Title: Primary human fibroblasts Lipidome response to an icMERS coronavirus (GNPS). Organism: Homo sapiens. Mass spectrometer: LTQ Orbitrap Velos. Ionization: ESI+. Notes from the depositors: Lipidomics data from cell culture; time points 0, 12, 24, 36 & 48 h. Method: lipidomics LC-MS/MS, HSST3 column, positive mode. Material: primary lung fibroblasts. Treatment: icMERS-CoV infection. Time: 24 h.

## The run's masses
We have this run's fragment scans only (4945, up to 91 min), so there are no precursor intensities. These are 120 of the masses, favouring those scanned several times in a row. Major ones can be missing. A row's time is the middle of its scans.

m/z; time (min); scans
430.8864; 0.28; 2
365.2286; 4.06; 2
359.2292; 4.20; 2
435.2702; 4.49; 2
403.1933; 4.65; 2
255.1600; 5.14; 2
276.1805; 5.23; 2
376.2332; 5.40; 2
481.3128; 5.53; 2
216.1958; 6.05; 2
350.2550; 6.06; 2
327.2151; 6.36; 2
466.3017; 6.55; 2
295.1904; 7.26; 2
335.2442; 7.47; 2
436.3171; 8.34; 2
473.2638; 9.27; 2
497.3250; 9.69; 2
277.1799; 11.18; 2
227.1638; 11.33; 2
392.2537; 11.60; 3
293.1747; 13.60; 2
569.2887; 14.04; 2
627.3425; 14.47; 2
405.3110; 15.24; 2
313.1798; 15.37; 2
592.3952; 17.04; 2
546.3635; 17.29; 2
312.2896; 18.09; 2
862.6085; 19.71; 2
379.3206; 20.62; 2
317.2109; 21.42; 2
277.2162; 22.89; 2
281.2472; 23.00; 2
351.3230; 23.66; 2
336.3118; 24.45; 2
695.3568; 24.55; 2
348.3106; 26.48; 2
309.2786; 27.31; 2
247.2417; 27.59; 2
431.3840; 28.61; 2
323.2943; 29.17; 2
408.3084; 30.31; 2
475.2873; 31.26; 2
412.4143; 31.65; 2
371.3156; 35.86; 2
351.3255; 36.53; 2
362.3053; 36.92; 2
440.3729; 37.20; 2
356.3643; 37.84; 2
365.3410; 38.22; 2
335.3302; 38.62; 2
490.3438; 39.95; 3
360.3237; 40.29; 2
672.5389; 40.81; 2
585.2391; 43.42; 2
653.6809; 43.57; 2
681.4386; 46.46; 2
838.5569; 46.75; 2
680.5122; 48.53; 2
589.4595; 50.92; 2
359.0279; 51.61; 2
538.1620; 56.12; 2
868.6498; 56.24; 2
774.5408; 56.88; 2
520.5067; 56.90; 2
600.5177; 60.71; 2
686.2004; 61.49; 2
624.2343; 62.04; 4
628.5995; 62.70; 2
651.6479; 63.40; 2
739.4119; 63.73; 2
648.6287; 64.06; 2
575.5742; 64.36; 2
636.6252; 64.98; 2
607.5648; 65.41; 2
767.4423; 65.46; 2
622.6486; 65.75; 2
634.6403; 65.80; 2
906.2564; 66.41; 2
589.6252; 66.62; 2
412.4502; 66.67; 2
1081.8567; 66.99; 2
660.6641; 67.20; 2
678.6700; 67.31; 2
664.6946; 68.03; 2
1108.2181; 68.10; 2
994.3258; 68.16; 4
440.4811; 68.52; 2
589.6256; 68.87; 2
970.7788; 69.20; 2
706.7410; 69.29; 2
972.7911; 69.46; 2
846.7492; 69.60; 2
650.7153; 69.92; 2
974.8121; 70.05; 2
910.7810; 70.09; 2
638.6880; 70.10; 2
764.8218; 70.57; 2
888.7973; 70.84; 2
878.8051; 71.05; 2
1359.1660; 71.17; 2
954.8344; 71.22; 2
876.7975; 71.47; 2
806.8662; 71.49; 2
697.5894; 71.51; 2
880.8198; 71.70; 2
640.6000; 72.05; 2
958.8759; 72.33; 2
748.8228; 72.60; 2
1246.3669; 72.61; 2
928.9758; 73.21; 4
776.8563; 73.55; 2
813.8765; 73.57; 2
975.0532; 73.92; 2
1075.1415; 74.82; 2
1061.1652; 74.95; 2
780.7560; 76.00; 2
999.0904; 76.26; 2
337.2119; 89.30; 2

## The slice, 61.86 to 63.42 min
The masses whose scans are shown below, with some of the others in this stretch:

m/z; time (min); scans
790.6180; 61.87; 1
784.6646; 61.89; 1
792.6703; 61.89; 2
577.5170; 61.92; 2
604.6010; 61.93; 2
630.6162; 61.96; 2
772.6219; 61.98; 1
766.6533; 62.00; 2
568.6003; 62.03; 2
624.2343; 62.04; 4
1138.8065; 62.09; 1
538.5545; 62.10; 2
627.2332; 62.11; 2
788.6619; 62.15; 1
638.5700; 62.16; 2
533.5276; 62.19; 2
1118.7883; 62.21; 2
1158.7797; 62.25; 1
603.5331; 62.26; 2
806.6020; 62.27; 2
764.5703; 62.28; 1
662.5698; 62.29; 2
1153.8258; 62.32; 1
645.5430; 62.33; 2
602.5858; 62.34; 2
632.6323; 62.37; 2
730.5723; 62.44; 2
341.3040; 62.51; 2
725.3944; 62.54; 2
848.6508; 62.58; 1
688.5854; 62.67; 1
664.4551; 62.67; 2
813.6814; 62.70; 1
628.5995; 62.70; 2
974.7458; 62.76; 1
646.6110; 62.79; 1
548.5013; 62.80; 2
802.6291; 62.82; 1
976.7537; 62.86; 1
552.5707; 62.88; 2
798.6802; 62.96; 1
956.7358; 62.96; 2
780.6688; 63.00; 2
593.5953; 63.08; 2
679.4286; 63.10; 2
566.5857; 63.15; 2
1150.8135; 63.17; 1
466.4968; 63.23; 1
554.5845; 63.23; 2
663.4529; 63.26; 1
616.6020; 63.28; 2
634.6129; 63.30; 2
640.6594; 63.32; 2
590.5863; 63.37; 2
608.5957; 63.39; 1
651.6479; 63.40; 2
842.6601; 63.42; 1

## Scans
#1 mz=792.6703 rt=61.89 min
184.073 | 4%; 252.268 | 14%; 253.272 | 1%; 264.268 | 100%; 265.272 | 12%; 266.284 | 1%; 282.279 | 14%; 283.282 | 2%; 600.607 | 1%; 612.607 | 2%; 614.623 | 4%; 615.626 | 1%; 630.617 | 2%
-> Assigned ions: 614.623 C42H80NO+, 282.279 C18H36NO+, 264.268 C18H34N+, 252.268 C17H34N+. C48H90NO7+; most likely C48H91NO8 as [M+H-H2O]+. No structure assigned.

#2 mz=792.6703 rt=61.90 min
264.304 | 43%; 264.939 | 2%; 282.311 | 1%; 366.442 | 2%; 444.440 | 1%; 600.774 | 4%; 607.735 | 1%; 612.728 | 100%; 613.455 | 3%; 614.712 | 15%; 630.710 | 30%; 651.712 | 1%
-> The ion is C48H90NO7+. This scan alone may not settle the call. Much of the strong signal is not assigned to this ion.

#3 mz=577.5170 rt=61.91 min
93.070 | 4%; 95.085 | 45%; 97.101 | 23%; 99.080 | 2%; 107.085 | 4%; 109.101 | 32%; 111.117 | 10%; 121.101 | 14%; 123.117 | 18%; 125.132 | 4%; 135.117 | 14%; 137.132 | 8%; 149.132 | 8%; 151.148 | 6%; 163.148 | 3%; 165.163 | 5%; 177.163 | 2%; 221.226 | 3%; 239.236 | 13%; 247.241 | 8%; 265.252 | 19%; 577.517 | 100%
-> Assigned ions: 109.101 C8H13+, 97.101 C7H13+, 95.085 C7H11+. The ion is C37H69O4+.

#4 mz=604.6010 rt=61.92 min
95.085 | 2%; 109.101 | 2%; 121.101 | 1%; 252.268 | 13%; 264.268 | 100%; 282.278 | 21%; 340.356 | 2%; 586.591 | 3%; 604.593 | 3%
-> Assigned ions: 282.278 C18H36NO+, 264.268 C18H34N+, 252.268 C17H34N+. Level 3: Cer 18:1;O2/22:0 | C40H79NO3 | [M+H-H2O]+. Double-bond positions are not determined.

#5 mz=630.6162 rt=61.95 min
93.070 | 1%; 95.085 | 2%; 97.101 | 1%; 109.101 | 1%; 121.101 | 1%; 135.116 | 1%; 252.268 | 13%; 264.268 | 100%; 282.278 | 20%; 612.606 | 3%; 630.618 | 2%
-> Level 3: Cer 18:1;O2/24:1 | C42H81NO3 | [M+H-H2O]+.

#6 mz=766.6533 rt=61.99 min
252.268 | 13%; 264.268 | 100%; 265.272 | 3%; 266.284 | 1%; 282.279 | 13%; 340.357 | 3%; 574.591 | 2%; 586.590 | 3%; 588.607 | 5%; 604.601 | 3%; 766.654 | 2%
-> Assigned product ions: 264.268 C18H34N+, 252.268 C17H34N+. C46H88NO7+; most likely C46H89NO8 as [M+H-H2O]+. No structure assigned.

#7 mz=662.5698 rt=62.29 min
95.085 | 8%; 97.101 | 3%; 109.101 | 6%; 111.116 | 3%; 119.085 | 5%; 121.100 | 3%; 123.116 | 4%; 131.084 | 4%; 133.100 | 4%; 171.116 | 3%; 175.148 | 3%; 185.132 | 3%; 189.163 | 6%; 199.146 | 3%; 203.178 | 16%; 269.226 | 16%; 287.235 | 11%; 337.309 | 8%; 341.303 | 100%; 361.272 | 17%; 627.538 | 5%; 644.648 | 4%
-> Assigned ions: 361.272 C23H37O3+, 341.303 C21H41O3+. diacylglycerol; DG 18:0_20:4; C41H72O5; [M+NH4]+.

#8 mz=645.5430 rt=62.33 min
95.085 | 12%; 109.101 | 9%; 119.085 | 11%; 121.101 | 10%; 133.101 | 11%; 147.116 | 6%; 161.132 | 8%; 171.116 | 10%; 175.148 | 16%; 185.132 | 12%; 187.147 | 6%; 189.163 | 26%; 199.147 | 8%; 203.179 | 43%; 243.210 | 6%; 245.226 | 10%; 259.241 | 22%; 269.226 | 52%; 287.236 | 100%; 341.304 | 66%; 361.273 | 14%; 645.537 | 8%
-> Comes out with scan 7, and together they fit one molecule, C41H72O5, as [M+NH4]+ there and [M+H]+ here. The ion is then C41H73O5+.

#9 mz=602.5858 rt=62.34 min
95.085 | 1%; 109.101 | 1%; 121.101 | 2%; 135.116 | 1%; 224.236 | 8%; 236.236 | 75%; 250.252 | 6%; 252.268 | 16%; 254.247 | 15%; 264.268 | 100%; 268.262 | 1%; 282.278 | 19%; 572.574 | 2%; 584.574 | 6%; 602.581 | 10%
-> Assigned ions: 282.278 C18H36NO+, 264.268 C18H34N+, 254.247 C16H32NO+, 252.268 C17H34N+, 236.236 C16H30N+, 224.236 C15H30N+. Fragments are those of a ceramide. Mass fits Cer 40:2;O2, C40H77NO3, as [M+H-H2O]+.

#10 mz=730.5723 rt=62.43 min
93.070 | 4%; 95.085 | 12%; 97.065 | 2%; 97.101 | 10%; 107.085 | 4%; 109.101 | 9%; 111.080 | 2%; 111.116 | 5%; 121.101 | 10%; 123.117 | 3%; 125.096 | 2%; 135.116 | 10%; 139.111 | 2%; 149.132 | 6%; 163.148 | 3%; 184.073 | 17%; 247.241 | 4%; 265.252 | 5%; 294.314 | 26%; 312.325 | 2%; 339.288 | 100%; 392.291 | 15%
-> The ion is C41H81NO7P+.

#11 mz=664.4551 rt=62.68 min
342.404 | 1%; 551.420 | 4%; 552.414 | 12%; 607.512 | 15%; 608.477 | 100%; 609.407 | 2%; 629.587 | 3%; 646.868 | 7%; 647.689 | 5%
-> Best ion formula, uncertain: C42H64O4P+. What was isolated is the M+1 isotope of that ion.

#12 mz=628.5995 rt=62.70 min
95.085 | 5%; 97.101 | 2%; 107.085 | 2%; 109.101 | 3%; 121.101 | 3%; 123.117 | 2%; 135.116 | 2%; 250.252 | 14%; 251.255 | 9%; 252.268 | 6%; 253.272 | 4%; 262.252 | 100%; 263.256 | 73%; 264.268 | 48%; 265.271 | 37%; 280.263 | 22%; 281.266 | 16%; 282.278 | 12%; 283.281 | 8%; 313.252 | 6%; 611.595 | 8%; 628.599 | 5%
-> Lipid: Cer 42:3;O2 (C42H79NO3, [M+H-H2O]+).

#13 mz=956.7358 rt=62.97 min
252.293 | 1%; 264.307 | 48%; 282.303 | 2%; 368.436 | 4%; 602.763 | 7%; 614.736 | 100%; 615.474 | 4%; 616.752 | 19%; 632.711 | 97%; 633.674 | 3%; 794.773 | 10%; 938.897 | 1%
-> The ion is C54H102NO12+. This scan alone may not settle the call.

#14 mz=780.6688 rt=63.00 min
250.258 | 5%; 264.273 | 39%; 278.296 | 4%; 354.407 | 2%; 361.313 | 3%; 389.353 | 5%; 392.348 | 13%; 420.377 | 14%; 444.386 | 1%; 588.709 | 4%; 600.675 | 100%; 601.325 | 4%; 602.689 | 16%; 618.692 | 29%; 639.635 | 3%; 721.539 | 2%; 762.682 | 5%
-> The ion is C47H90NO7+. This scan alone may not settle the call.

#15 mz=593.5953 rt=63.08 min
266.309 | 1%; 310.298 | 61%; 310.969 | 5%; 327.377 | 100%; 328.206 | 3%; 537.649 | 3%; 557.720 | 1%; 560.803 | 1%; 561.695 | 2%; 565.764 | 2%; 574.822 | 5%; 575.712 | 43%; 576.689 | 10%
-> The ion is C38H77N2O2+. This scan alone may not settle the call.

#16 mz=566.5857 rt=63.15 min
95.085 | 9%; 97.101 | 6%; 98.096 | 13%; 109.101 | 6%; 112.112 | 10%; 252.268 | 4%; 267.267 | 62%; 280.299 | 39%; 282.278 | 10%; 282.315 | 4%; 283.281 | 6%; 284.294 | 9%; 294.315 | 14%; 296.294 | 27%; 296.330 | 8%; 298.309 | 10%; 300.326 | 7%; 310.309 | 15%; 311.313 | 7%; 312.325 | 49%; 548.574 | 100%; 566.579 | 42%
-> Fragments: 548.574 C37H74NO+, 267.267 C18H35O+. C37H76NO2+; most likely C37H75NO2 as [M+H]+. No structure assigned.

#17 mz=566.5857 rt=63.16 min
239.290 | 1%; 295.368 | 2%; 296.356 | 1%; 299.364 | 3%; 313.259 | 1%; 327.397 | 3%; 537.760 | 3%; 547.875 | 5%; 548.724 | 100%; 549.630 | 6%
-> Best ion formula, uncertain: C37H76NO2+.

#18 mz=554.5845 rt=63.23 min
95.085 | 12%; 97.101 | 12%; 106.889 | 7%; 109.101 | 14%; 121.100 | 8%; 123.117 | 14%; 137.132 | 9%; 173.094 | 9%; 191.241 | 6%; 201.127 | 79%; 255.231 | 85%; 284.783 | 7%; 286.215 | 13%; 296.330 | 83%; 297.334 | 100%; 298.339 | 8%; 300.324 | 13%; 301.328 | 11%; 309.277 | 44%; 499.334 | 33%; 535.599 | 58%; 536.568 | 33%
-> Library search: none. No formula scored well. Fragments with one fitting formula: 137.132 C10H17+, 123.117 C9H15+, 109.101 C8H13+, 97.101 C7H13+, 95.085 C7H11+.

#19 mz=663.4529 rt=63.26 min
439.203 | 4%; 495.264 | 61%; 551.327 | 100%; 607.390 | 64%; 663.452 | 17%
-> Likely Tris(2,4-di-tert-butylphenyl)phosphate, CC(C)(C)c1ccc(OP(=O)(Oc2ccc(C(C)(C)C)cc2C(C)(C)C)Oc2ccc(C(C)(C)C)cc2C(C)(C)C)c(C(C)(C)C)c1 or a close isomer (C42H63O4P, [M+H]+). Class: Organic phosphoric acids and derivatives.
Possible structures for C42H63O4P [M+H]+ (probability): Tris(2,4-di-tert-butylphenyl)phosphate, CC(C)(C)c1ccc(OP(=O)(Oc2ccc(C(C)(C)C)cc2C(C)(C)C)Oc2ccc(C(C)(C)C)cc2C(C)(C)C)c(C(C)(C)C)c1 0.40; tris(3,5-ditert-butylphenyl) phosphate, CC(C)(C)c1cc(OP(=O)(Oc2cc(C(C)(C)C)cc(C(C)(C)C)c2)Oc2cc(C(C)(C)C)cc(C(C)(C)C)c2)cc(C(C)(C)C)c1 0.04; not listed 0.56

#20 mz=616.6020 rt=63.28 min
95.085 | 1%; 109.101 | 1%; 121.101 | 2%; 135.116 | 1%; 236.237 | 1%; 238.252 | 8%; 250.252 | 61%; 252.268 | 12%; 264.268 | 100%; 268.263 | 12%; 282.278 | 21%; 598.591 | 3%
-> The ion is C41H78NO2+.

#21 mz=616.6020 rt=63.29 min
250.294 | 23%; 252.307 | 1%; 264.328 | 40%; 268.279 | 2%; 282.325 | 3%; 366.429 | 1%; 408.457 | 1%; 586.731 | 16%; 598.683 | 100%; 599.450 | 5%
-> The ion is C41H78NO2+. This scan alone may not settle the call. Much of the strong signal is not assigned to this ion.

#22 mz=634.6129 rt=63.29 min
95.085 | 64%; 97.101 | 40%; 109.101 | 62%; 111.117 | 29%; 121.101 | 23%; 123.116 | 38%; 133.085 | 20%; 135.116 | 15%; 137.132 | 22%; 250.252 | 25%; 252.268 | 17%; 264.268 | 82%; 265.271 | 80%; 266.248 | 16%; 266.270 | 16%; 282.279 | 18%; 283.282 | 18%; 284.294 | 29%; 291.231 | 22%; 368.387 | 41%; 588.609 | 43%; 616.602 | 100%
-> Assigned ions: 616.602 C41H78NO2+, 264.268 C18H34N+. Lipid: Cer 41:2;O2 (C41H79NO3, [M+H]+).

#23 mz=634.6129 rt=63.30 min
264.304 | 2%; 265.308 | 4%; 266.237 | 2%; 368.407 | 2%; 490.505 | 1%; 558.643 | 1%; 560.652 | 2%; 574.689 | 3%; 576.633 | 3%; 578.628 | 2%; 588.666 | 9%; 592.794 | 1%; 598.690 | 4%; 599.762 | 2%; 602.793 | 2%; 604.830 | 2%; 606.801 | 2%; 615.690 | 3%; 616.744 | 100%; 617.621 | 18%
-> The ion is C41H80NO3+. This scan alone may not settle the call.

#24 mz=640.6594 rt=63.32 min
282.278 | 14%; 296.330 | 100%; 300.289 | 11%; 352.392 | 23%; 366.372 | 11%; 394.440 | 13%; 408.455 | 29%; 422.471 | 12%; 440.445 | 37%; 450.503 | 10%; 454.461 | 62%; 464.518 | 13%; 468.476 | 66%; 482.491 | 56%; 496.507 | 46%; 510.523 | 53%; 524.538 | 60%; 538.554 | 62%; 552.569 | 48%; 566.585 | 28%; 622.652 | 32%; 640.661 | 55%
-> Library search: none. Ranked ion formulas (unconfirmed): C41H86NO3+ 0.74. Top candidate: [M+H]+ of C41H85NO3. Losses from the precursor: H2O to 622.652.

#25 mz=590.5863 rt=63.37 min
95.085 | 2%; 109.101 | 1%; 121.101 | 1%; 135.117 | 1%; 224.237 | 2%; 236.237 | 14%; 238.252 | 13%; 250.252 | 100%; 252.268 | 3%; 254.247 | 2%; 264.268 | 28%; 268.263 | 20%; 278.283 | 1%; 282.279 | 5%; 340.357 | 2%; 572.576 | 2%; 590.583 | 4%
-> C39H76NO2+; most likely C39H77NO3 as [M+H-H2O]+. No structure assigned.

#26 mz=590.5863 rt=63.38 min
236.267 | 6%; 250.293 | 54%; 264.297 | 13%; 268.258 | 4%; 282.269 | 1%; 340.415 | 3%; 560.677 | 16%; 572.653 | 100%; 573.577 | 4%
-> The ion is C39H76NO2+. This scan alone may not settle the call. Much of the strong signal is not assigned to this ion.

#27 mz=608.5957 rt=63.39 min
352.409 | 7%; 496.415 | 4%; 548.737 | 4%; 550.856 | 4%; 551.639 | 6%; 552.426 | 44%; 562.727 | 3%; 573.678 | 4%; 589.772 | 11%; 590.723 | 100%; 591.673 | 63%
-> Best ion formula, uncertain: C39H78NO3+.

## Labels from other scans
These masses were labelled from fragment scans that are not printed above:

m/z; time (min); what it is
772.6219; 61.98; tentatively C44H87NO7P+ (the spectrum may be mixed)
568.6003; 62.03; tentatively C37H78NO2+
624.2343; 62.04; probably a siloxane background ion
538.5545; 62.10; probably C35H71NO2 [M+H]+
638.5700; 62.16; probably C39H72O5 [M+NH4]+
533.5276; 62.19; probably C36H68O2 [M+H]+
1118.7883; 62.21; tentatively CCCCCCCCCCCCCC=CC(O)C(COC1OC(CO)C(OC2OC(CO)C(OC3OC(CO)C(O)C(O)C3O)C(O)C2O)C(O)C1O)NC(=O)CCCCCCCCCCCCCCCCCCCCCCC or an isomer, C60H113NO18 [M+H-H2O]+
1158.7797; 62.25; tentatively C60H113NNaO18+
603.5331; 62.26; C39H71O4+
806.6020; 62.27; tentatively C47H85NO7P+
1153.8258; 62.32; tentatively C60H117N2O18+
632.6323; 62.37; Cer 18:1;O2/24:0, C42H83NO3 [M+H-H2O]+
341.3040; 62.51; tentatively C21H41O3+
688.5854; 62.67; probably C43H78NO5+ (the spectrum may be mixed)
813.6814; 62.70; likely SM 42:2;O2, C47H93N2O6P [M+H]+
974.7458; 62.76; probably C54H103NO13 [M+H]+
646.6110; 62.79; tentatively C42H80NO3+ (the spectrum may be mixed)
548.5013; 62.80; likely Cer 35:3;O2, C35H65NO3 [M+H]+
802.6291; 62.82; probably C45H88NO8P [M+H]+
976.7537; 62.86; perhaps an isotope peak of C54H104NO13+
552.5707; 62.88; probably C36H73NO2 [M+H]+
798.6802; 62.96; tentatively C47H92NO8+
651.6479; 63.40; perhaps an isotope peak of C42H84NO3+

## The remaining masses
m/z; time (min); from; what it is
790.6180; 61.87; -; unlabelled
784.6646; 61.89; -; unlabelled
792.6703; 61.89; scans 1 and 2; probably C48H91NO8 [M+H-H2O]+
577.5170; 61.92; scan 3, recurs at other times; C37H69O4+ (perhaps background, or a peak's tail)
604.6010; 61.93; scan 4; Cer 18:1;O2/22:0, C40H79NO3 [M+H-H2O]+
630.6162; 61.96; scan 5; Cer 18:1;O2/24:1, C42H81NO3 [M+H-H2O]+
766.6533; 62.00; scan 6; probably C46H89NO8 [M+H-H2O]+
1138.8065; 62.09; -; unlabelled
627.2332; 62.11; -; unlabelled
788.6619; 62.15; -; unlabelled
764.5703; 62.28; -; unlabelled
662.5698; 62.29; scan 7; DG 18:0_20:4, C41H72O5 [M+NH4]+
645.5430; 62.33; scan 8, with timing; probably [M+H]+ of the molecule that gives 662.5698 (DG 18:0_20:4)
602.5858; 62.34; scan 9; Cer 40:2;O2, C40H77NO3 [M+H-H2O]+
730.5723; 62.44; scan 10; C41H81NO7P+
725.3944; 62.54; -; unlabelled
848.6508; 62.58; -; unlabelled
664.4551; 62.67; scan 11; perhaps an isotope peak of C42H64O4P+
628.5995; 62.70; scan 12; Cer 42:3;O2, C42H79NO3 [M+H-H2O]+
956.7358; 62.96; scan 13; probably C54H102NO12+
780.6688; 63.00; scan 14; probably C47H90NO7+
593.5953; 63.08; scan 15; probably C38H77N2O2+
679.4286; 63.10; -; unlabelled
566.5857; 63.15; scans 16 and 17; probably C37H75NO2 [M+H]+
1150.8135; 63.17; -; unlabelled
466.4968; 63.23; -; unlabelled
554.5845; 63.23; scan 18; unlabelled
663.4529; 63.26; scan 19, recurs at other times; likely Tris(2,4-di-tert-butylphenyl)phosphate or an isomer, C42H63O4P [M+H]+, usually a lab contaminant (perhaps background, or a peak's tail)
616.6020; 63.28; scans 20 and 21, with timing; probably [M+H-H2O]+ of the molecule that gives 634.6129 (Cer 41:2;O2)
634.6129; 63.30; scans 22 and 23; Cer 41:2;O2, C41H79NO3 [M+H]+
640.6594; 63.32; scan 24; unlabelled
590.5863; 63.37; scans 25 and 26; probably C39H77NO3 [M+H-H2O]+
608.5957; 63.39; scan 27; tentatively C39H78NO3+
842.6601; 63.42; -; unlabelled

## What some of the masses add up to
- At 62.29 min, 2 masses probably come from one molecule, DG 18:0_20:4 (C41H72O5): 662.5698 [M+NH4]+ and 645.5430 [M+H]+.
- At 63.30 min, 2 masses probably come from one molecule, Cer 41:2;O2 (C41H79NO3): 634.6129 [M+H]+ and 616.6020 [M+H-H2O]+.